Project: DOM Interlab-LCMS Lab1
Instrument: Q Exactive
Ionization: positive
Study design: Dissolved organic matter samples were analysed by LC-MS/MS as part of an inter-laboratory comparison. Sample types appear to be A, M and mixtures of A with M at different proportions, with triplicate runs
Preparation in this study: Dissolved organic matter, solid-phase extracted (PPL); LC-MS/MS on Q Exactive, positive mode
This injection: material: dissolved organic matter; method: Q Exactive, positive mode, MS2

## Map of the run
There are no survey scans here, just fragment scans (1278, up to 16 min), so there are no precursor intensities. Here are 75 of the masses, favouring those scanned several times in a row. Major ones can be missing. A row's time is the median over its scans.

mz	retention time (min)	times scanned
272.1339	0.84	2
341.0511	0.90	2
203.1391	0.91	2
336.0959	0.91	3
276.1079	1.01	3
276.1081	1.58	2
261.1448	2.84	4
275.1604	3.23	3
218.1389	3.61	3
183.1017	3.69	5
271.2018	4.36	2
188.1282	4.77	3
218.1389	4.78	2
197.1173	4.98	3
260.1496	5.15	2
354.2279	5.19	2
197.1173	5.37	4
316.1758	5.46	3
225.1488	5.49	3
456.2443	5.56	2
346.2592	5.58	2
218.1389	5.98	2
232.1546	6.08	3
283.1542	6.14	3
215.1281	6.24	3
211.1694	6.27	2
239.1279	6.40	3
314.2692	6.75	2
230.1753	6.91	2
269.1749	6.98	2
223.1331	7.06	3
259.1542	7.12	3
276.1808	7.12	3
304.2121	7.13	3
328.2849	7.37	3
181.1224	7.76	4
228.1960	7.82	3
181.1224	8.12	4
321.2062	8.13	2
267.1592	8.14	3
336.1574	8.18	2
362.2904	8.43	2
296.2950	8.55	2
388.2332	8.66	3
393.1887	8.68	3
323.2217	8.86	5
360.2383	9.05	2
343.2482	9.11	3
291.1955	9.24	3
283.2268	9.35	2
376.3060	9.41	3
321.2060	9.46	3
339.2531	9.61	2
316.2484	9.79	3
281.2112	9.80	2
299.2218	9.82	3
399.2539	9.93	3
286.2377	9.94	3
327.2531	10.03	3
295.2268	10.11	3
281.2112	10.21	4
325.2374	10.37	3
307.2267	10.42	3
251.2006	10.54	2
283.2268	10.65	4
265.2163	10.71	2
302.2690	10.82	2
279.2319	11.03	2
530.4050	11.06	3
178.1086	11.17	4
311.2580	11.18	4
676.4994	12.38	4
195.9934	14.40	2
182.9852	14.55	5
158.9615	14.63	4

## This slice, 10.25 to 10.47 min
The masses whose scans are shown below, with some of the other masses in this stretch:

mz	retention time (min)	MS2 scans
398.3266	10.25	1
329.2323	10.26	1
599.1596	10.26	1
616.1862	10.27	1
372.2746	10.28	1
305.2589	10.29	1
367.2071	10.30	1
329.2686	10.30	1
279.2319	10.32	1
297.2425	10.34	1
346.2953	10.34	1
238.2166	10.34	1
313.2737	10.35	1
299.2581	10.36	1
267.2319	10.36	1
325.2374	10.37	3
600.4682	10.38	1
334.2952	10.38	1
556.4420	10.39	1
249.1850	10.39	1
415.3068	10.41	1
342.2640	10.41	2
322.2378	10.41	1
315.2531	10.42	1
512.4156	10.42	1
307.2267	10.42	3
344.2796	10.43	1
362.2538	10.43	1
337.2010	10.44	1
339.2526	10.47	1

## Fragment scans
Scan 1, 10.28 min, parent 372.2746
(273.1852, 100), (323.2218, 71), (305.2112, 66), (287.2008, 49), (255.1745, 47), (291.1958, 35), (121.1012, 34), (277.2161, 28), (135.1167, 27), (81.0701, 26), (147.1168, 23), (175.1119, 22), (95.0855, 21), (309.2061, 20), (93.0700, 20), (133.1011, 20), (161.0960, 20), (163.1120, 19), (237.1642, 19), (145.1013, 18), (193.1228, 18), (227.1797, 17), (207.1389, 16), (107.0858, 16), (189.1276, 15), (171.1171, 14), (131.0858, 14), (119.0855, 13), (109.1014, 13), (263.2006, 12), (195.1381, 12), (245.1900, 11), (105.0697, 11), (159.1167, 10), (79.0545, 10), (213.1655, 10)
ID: C20H38NO5+; most likely C20H34O5 as [M+NH4]+. No structure assigned. (p = 0.99).
Annotated peaks: 79.0545 C6H7+ | 81.0701 C6H9+ | 93.0700 C7H9+ | 95.0855 C7H11+ | 105.0697 C8H9+ | 107.0858 C8H11+ | 109.1014 C8H13+ | 119.0855 C9H11+ | 131.0858 C10H11+ | 133.1011 C10H13+ | 135.1167 C10H15+ | 145.1013 C11H13+ | 147.1168 C11H15+ | 159.1167 C12H15+ | 161.0960 C11H13O+ | 163.1120 C11H15O+ | 171.1171 C13H15+ | 175.1119 C12H15O+ | 189.1276 C13H17O+ | 193.1228 C12H17O2+ | 195.1381 C12H19O2+ | 227.1797 C17H23+ | 245.1900 C17H25O+ | 255.1745 C18H23O+ | 263.2006 C17H27O2+ | 273.1852 C18H25O2+ | 277.2161 C18H29O2+ | 287.2008 C19H27O2+ | 291.1958 C18H27O3+ | 305.2112 C19H29O3+ | 309.2061 C18H29O4+ | 323.2218 C19H31O4+

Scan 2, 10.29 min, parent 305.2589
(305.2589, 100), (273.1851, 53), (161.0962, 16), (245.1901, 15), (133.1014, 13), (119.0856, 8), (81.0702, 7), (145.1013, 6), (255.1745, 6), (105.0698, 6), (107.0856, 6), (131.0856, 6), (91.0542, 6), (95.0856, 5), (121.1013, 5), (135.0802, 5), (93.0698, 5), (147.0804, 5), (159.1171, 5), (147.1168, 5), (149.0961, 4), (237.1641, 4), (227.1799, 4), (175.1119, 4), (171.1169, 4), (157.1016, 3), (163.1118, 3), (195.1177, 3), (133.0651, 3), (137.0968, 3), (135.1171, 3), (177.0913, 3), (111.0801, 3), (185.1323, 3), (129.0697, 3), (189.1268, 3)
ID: Small ions: 163.1118 C11H15O+, 159.1171 C12H15+, 149.0961 C10H13O+, 147.1168 C11H15+, 145.1013 C11H13+, 137.0968 C9H13O+, 135.1171 C10H15+, 135.0802 C9H11O+, 133.1014 C10H13+, 131.0856 C10H11+, 119.0856 C9H11+, 107.0856 C8H11+, 105.0698 C8H9+, 95.0856 C7H11+, 93.0698 C7H9+, 91.0542 C7H7+, 81.0702 C6H9+. No formula scored well. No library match.

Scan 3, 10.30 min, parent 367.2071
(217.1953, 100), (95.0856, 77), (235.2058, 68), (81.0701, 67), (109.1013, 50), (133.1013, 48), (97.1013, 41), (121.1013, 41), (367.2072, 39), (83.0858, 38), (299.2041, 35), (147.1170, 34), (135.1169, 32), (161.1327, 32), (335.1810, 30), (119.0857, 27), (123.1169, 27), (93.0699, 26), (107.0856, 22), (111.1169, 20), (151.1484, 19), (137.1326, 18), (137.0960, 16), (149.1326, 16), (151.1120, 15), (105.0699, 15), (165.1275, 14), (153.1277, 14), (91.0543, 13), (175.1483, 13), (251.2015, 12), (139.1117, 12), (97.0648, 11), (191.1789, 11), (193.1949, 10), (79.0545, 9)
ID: Precursor loses CH4O to 335.1810. Small ions: 165.1275 C11H17O+, 161.1327 C12H17+, 153.1277 C10H17O+, 151.1484 C11H19+, 151.1120 C10H15O+, 149.1326 C11H17+, 147.1170 C11H15+, 139.1117 C9H15O+, 137.1326 C10H17+, 137.0960 C9H13O+, 135.1169 C10H15+, 133.1013 C10H13+, 123.1169 C9H15+, 119.0857 C9H11+, 111.1169 C8H15+, 109.1013 C8H13+, 107.0856 C8H11+, 105.0699 C8H9+, 97.1013 C7H13+, 97.0648 C6H9O+, 95.0856 C7H11+, 93.0699 C7H9+, 91.0543 C7H7+, 83.0858 C6H11+, 81.0701 C6H9+, 79.0545 C6H7+. No formula scored well. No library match.

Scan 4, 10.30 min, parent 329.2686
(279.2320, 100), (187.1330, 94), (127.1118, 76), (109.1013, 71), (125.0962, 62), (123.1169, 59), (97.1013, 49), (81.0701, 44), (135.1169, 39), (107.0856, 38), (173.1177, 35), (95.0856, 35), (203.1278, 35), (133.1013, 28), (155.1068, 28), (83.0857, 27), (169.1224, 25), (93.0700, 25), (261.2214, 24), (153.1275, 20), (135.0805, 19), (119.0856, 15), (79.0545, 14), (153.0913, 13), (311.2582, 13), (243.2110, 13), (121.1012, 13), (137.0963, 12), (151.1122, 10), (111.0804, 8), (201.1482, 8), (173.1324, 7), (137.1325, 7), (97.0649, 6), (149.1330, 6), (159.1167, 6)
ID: C19H37O4+; most likely C19H36O4 as [M+H]+. No structure assigned. (p = 0.96).
Annotated peaks: 79.0545 C6H7+ | 81.0701 C6H9+ | 83.0857 C6H11+ | 93.0700 C7H9+ | 95.0856 C7H11+ | 97.0649 C6H9O+ | 97.1013 C7H13+ | 107.0856 C8H11+ | 109.1013 C8H13+ | 111.0804 C7H11O+ | 119.0856 C9H11+ | 123.1169 C9H15+ | 125.0962 C8H13O+ | 127.1118 C8H15O+ | 133.1013 C10H13+ | 135.0805 C9H11O+ | 135.1169 C10H15+ | 137.0963 C9H13O+ | 137.1325 C10H17+ | 149.1330 C11H17+ | 151.1122 C10H15O+ | 153.0913 C9H13O2+ | 153.1275 C10H17O+ | 155.1068 C9H15O2+ | 159.1167 C12H15+ | 169.1224 C10H17O2+ | 173.1177 C9H17O3+ | 173.1324 C13H17+ | 187.1330 C10H19O3+ | 201.1482 C11H21O3+ | 203.1278 C10H19O4+ | 243.2110 C18H27+ | 261.2214 C18H29O+ | 279.2320 C18H31O2+ | 311.2582 C19H35O3+ (H2O lost)

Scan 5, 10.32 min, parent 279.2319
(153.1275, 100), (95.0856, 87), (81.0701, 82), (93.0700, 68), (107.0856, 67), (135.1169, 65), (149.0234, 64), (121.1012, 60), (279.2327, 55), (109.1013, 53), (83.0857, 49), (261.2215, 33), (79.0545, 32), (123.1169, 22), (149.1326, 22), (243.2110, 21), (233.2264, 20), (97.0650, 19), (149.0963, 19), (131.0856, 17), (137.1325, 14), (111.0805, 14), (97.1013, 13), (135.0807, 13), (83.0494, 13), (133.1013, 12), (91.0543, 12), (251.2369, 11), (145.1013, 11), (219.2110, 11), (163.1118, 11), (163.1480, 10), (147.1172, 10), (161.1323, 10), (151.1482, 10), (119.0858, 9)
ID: The ion is C18H31O2+. (p = 1.00). Class: Fatty Acyls. May be an in-source fragment.
Annotated peaks: 79.0545 C6H7+ | 81.0701 C6H9+ | 83.0494 C5H7O+ | 83.0857 C6H11+ | 91.0543 C7H7+ | 93.0700 C7H9+ | 95.0856 C7H11+ | 97.0650 C6H9O+ | 97.1013 C7H13+ | 107.0856 C8H11+ | 109.1013 C8H13+ | 111.0805 C7H11O+ | 119.0858 C9H11+ | 123.1169 C9H15+ | 131.0856 C10H11+ | 133.1013 C10H13+ | 135.0807 C9H11O+ | 135.1169 C10H15+ | 137.1325 C10H17+ | 145.1013 C11H13+ | 147.1172 C11H15+ | 149.0963 C10H13O+ | 149.1326 C11H17+ | 151.1482 C11H19+ | 153.1275 C10H17O+ | 161.1323 C12H17+ | 163.1118 C11H15O+ | 163.1480 C12H19+ | 219.2110 C16H27+ (C2H4O2 lost) | 233.2264 C17H29+ (CH2O2 lost) | 243.2110 C18H27+ (2 H2O lost) | 251.2369 C17H31O+ (CO lost) | 261.2215 C18H29O+ (H2O lost) | 279.2327 C18H31O2+ precursor

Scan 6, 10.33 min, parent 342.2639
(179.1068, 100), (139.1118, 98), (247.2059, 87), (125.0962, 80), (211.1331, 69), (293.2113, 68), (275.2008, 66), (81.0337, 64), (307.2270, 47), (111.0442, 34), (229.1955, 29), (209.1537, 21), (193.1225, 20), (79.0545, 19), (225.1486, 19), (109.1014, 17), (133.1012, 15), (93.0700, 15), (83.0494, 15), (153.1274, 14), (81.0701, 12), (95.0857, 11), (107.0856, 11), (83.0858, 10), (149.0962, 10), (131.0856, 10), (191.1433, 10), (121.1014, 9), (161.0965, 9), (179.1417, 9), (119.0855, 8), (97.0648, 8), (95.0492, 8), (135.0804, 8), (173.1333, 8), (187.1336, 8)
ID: The ion is C19H36NO4+. (p = 0.99).
Annotated peaks: 79.0545 C6H7+ | 81.0337 C5H5O+ | 81.0701 C6H9+ | 83.0494 C5H7O+ | 83.0858 C6H11+ | 93.0700 C7H9+ | 95.0492 C6H7O+ | 95.0857 C7H11+ | 97.0648 C6H9O+ | 107.0856 C8H11+ | 109.1014 C8H13+ | 111.0442 C6H7O2+ | 119.0855 C9H11+ | 125.0962 C8H13O+ | 131.0856 C10H11+ | 133.1012 C10H13+ | 135.0804 C9H11O+ | 139.1118 C9H15O+ | 149.0962 C10H13O+ | 153.1274 C10H17O+ | 161.0965 C11H13O+ | 173.1333 C13H17+ | 179.1068 C11H15O2+ | 187.1336 C10H19O3+ | 209.1537 C13H21O2+ | 211.1331 C12H19O3+ | 225.1486 C13H21O3+ | 229.1955 C17H25+ | 247.2059 C17H27O+ | 275.2008 C18H27O2+ | 293.2113 C18H29O3+ | 307.2270 C19H31O3+ (H2O + NH3 lost)

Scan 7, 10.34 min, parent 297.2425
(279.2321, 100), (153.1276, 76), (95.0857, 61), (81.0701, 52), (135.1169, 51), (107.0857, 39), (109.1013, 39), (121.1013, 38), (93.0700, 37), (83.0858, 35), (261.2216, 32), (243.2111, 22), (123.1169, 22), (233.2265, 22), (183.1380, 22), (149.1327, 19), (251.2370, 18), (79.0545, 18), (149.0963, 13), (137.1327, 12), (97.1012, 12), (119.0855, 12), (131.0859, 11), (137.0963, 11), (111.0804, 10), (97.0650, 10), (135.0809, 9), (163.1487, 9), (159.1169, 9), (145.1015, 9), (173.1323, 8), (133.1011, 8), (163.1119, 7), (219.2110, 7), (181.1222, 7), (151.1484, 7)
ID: Probably FA 18:2;O, C18H32O3, as [M+H]+. (p = 0.86).
Annotated peaks: 79.0545 C6H7+ | 81.0701 C6H9+ | 83.0858 C6H11+ | 93.0700 C7H9+ | 95.0857 C7H11+ | 97.0650 C6H9O+ | 97.1012 C7H13+ | 107.0857 C8H11+ | 109.1013 C8H13+ | 111.0804 C7H11O+ | 119.0855 C9H11+ | 123.1169 C9H15+ | 131.0859 C10H11+ | 133.1011 C10H13+ | 135.0809 C9H11O+ | 135.1169 C10H15+ | 137.0963 C9H13O+ | 137.1327 C10H17+ | 145.1015 C11H13+ | 149.0963 C10H13O+ | 149.1327 C11H17+ | 151.1484 C11H19+ | 153.1276 C10H17O+ | 159.1169 C12H15+ | 163.1119 C11H15O+ | 163.1487 C12H19+ | 181.1222 C11H17O2+ | 183.1380 C11H19O2+ | 219.2110 C16H27+ (C2H6O3 lost) | 233.2265 C17H29+ (CH2O2 + H2O lost) | 243.2111 C18H27+ (3 H2O lost) | 251.2370 C17H31O+ (CH2O2 lost) | 261.2216 C18H29O+ (2 H2O lost) | 279.2321 C18H31O2+ (H2O lost)

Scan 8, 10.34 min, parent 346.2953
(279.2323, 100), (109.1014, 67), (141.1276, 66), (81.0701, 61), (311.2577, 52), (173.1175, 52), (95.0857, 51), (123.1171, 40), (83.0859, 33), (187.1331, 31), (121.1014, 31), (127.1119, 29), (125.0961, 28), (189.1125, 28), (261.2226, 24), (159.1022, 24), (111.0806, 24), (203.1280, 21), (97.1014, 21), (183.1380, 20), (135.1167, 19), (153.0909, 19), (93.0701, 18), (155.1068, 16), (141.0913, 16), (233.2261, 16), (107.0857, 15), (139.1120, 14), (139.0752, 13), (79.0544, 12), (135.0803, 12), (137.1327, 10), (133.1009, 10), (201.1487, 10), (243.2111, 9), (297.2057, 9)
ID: Appears at about the same time as scan 4, and the two masses fit one molecule, C19H36O4, as [M+H]+ there and [M+NH4]+ here. The ion is then C19H40NO4+.
Annotated peaks: 79.0544 C6H7+ | 81.0701 C6H9+ | 83.0859 C6H11+ | 93.0701 C7H9+ | 95.0857 C7H11+ | 97.1014 C7H13+ | 107.0857 C8H11+ | 109.1014 C8H13+ | 111.0806 C7H11O+ | 123.1171 C9H15+ | 125.0961 C8H13O+ | 127.1119 C8H15O+ | 133.1009 C10H13+ | 135.0803 C9H11O+ | 135.1167 C10H15+ | 137.1327 C10H17+ | 139.0752 C8H11O2+ | 139.1120 C9H15O+ | 141.0913 C8H13O2+ | 141.1276 C9H17O+ | 153.0909 C9H13O2+ | 155.1068 C9H15O2+ | 159.1022 C8H15O3+ | 173.1175 C9H17O3+ | 183.1380 C11H19O2+ | 187.1331 C10H19O3+ | 189.1125 C9H17O4+ | 201.1487 C11H21O3+ | 203.1280 C10H19O4+ | 233.2261 C17H29+ | 243.2111 C18H27+ | 261.2226 C18H29O+ | 279.2323 C18H31O2+ | 311.2577 C19H35O3+ (H2O + NH3 lost)

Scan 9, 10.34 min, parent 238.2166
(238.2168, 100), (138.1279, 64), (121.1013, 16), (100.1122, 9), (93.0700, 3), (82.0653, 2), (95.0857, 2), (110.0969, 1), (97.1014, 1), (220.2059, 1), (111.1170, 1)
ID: C15H28NO+; most likely C15H27NO as [M+H]+. No structure assigned. (p = 0.89).
Annotated peaks: 93.0700 C7H9+ | 100.1122 C6H14N+ | 138.1279 C9H16N+ | 238.2168 C15H28NO+ precursor

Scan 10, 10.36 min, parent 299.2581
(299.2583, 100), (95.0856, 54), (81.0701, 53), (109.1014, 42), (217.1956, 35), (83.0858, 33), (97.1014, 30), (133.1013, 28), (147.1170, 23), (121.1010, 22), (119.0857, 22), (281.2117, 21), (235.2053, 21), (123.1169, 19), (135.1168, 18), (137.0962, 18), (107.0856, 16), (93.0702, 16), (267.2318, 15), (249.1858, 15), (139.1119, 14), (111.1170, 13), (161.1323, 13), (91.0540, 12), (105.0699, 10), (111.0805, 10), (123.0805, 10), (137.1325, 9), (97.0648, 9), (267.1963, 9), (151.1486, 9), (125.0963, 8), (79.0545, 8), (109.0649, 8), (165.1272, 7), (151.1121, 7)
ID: The ion is C18H35O3+. (p = 1.00). Class: Fatty Acyls.
Annotated peaks: 79.0545 C6H7+ | 81.0701 C6H9+ | 83.0858 C6H11+ | 91.0540 C7H7+ | 93.0702 C7H9+ | 95.0856 C7H11+ | 97.0648 C6H9O+ | 97.1014 C7H13+ | 105.0699 C8H9+ | 107.0856 C8H11+ | 109.0649 C7H9O+ | 109.1014 C8H13+ | 111.0805 C7H11O+ | 111.1170 C8H15+ | 119.0857 C9H11+ | 123.0805 C8H11O+ | 123.1169 C9H15+ | 125.0963 C8H13O+ | 133.1013 C10H13+ | 135.1168 C10H15+ | 137.0962 C9H13O+ | 137.1325 C10H17+ | 139.1119 C9H15O+ | 147.1170 C11H15+ | 151.1121 C10H15O+ | 151.1486 C11H19+ | 161.1323 C12H17+ | 217.1956 C16H25+ | 235.2053 C16H27O+ | 267.2318 C17H31O2+ (CH4O lost) | 299.2583 C18H35O3+ precursor

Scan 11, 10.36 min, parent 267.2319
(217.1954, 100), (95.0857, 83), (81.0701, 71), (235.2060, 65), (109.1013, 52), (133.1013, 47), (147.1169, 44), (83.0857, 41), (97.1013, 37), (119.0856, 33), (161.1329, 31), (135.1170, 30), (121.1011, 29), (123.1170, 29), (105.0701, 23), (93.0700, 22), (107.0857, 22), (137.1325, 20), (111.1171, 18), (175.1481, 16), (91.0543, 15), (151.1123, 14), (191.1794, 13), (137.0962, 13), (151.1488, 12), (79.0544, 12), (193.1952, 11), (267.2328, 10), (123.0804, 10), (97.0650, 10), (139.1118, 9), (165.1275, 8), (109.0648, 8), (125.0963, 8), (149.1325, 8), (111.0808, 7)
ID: The ion is C17H31O2+. (p = 1.00).
Annotated peaks: 79.0544 C6H7+ | 81.0701 C6H9+ | 83.0857 C6H11+ | 91.0543 C7H7+ | 93.0700 C7H9+ | 95.0857 C7H11+ | 97.0650 C6H9O+ | 97.1013 C7H13+ | 105.0701 C8H9+ | 107.0857 C8H11+ | 109.0648 C7H9O+ | 109.1013 C8H13+ | 111.0808 C7H11O+ | 111.1171 C8H15+ | 119.0856 C9H11+ | 123.0804 C8H11O+ | 123.1170 C9H15+ | 125.0963 C8H13O+ | 133.1013 C10H13+ | 135.1170 C10H15+ | 137.0962 C9H13O+ | 137.1325 C10H17+ | 139.1118 C9H15O+ | 149.1325 C11H17+ | 151.1123 C10H15O+ | 151.1488 C11H19+ | 165.1275 C11H17O+ | 191.1794 C14H23+ (C3H8O2 lost) | 193.1952 C14H25+ (C3H6O2 lost) | 217.1954 C16H25+ | 235.2060 C16H27O+ (CH4O lost) | 267.2328 C17H31O2+ precursor

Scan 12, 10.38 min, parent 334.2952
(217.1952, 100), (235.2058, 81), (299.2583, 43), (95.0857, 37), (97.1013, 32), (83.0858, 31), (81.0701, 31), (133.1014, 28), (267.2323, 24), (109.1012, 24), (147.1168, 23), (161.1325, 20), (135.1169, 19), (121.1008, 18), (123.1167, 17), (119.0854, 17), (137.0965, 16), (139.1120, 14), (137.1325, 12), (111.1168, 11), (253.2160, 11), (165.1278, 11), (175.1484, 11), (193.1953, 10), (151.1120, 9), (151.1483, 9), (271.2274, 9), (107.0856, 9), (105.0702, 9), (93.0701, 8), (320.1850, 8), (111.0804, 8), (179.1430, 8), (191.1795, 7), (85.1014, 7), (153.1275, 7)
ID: [M+NH4]+ of C18H36O4; a weak lead is methyl 10-hydroxy-9-methoxyhexadecanoate, CCCCCCC(O)C(CCCCCCCC(=O)OC)OC or something close to it. (p = 0.51). Class: Fatty Acyls.
Annotated peaks: 81.0701 C6H9+ | 83.0858 C6H11+ | 85.1014 C6H13+ | 93.0701 C7H9+ | 95.0857 C7H11+ | 97.1013 C7H13+ | 105.0702 C8H9+ | 107.0856 C8H11+ | 109.1012 C8H13+ | 111.0804 C7H11O+ | 111.1168 C8H15+ | 119.0854 C9H11+ | 123.1167 C9H15+ | 133.1014 C10H13+ | 135.1169 C10H15+ | 137.0965 C9H13O+ | 137.1325 C10H17+ | 139.1120 C9H15O+ | 147.1168 C11H15+ | 151.1120 C10H15O+ | 151.1483 C11H19+ | 153.1275 C10H17O+ | 161.1325 C12H17+ | 165.1278 C11H17O+ | 175.1484 C13H19+ | 179.1430 C12H19O+ | 217.1952 C16H25+ | 235.2058 C16H27O+ | 253.2160 C16H29O2+ | 267.2323 C17H31O2+ | 271.2274 C16H31O3+ | 299.2583 C18H35O3+ (H2O + NH3 lost)
Possible structures for C18H36O4 [M+NH4]+ (probability): methyl 10-hydroxy-9-methoxyhexadecanoate, CCCCCCC(O)C(CCCCCCCC(=O)OC)OC 0.27 | not listed 0.73

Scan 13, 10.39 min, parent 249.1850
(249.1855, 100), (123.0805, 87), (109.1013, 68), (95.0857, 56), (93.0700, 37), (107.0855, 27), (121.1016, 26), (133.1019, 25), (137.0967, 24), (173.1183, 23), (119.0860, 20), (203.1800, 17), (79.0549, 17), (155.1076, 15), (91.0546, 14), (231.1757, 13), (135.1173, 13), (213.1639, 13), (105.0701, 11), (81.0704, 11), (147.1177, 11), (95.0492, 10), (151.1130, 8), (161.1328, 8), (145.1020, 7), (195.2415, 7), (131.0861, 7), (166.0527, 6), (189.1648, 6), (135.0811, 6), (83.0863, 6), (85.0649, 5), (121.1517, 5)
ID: The ion is C16H25O2+. May be an in-source fragment. (p = 1.00).
Annotated peaks: 79.0549 C6H7+ | 81.0704 C6H9+ | 83.0863 C6H11+ | 85.0649 C5H9O+ | 91.0546 C7H7+ | 93.0700 C7H9+ | 95.0492 C6H7O+ | 95.0857 C7H11+ | 105.0701 C8H9+ | 107.0855 C8H11+ | 109.1013 C8H13+ | 119.0860 C9H11+ | 123.0805 C8H11O+ | 131.0861 C10H11+ | 133.1019 C10H13+ | 135.0811 C9H11O+ | 135.1173 C10H15+ | 137.0967 C9H13O+ | 145.1020 C11H13+ | 147.1177 C11H15+ | 155.1076 C9H15O2+ (C7H10 lost) | 161.1328 C12H17+ (C4H8O2 lost) | 189.1648 C14H21+ (C2H4O2 lost) | 203.1800 C15H23+ (CH2O2 lost) | 213.1639 C16H21+ (2 H2O lost) | 249.1855 C16H25O2+ precursor

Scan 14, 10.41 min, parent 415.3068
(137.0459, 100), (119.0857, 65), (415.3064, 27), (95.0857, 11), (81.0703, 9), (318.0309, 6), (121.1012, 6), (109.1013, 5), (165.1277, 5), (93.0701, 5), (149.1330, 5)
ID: Formula candidates: C24H39N4O2+ 0.77. Top candidate: [M+H]+ of C24H38N4O2. If C24H39N4O2+: fragments: 165.1277 C11H17O+, 149.1330 C11H17+, 137.0459 C5H5N4O+, 119.0857 C9H11+, 109.1013 C8H13+, 95.0857 C7H11+, 93.0701 C7H9+, 81.0703 C6H9+. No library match.

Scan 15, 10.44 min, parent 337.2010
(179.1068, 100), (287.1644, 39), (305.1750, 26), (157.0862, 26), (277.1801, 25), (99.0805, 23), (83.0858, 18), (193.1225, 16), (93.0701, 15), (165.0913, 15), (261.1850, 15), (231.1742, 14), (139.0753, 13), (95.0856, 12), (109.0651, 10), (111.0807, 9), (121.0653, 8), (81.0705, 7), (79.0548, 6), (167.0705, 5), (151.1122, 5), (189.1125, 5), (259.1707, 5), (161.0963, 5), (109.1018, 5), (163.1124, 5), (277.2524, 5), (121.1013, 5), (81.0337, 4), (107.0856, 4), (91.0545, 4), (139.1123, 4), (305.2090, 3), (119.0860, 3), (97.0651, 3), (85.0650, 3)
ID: C19H29O5+; most likely C19H28O5 as [M+H]+. No structure assigned. (p = 0.85).
Annotated peaks: 79.0548 C6H7+ | 81.0337 C5H5O+ | 81.0705 C6H9+ | 83.0858 C6H11+ | 93.0701 C7H9+ | 95.0856 C7H11+ | 99.0805 C6H11O+ | 107.0856 C8H11+ | 109.0651 C7H9O+ | 109.1018 C8H13+ | 111.0807 C7H11O+ | 121.0653 C8H9O+ | 139.0753 C8H11O2+ | 151.1122 C10H15O+ | 157.0862 C8H13O3+ | 161.0963 C11H13O+ | 163.1124 C11H15O+ | 165.0913 C10H13O2+ | 167.0705 C9H11O3+ | 179.1068 C11H15O2+ | 189.1125 C9H17O4+ | 193.1225 C12H17O2+ | 231.1742 C16H23O+ | 261.1850 C17H25O2+ (C2H4O3 lost) | 277.1801 C17H25O3+ (C2H4O2 lost) | 287.1644 C18H23O3+ | 305.1750 C18H25O4+ (CH4O lost)

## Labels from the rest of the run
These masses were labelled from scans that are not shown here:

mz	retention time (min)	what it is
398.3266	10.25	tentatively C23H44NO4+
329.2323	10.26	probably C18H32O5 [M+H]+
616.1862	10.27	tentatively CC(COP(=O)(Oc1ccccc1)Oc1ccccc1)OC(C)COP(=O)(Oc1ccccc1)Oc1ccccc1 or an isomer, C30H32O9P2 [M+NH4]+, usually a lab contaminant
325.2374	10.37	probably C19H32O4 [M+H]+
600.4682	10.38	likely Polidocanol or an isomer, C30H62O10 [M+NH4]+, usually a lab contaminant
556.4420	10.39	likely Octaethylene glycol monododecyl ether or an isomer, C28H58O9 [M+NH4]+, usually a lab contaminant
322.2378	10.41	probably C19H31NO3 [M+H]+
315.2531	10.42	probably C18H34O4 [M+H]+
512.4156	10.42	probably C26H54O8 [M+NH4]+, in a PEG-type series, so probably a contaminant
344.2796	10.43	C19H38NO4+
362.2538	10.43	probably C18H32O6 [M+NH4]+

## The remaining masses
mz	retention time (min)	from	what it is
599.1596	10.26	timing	probably [M+H]+ of the molecule that gives 616.1862 (C30H32O9P2), usually a lab contaminant
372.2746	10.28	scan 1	probably C20H34O5 [M+NH4]+
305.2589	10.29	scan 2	not assigned
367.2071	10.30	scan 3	not assigned
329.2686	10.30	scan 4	probably C19H36O4 [M+H]+
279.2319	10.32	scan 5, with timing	probably [M+H-H2O]+ of the molecule that gives 297.2425 (likely FA 18:2;O)
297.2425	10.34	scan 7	likely FA 18:2;O, C18H32O3 [M+H]+
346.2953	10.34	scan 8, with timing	probably [M+NH4]+ of the molecule that gives 329.2686 (C19H36O4)
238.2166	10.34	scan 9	probably C15H27NO [M+H]+
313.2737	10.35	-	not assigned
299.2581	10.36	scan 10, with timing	probably [M+H-H2O]+ of the molecule that gives 334.2952 (tentatively methyl 10-hydroxy-9-methoxyhexadecanoate or an isomer)
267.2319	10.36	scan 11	C17H31O2+
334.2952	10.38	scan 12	tentatively methyl 10-hydroxy-9-methoxyhexadecanoate or an isomer, C18H36O4 [M+NH4]+
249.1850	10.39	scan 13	C16H25O2+
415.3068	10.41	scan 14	not assigned
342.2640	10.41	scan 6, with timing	probably [M+NH4]+ of the molecule that gives 325.2374 (C19H32O4)
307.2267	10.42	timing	probably [M+H-H2O]+ of the molecule that gives 325.2374 (C19H32O4)
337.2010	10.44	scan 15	probably C19H28O5 [M+H]+
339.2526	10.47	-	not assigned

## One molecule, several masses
- At 10.27 min, 2 masses probably come from one molecule, tentatively CC(COP(=O)(Oc1ccccc1)Oc1ccccc1)OC(C)COP(=O)(Oc1ccccc1)Oc1ccccc1 or an isomer (C30H32O9P2), usually a lab contaminant: 616.1862 [M+NH4]+ and 599.1596 [M+H]+.
- At 10.30 min, 2 masses probably come from one molecule, C19H36O4: 329.2686 [M+H]+ and 346.2953 [M+NH4]+.
- At 10.34 min, 2 masses probably come from one molecule, likely FA 18:2;O (C18H32O3): 297.2425 [M+H]+ and 279.2319 [M+H-H2O]+.
- At 10.37 min, 3 masses probably come from one molecule, C19H32O4: 325.2374 [M+H]+, 342.2640 [M+NH4]+ and 307.2267 [M+H-H2O]+.
- At 10.38 min, 2 masses probably come from one molecule, tentatively methyl 10-hydroxy-9-methoxyhexadecanoate or an isomer (C18H36O4): 334.2952 [M+NH4]+ and 299.2581 [M+H-H2O]+.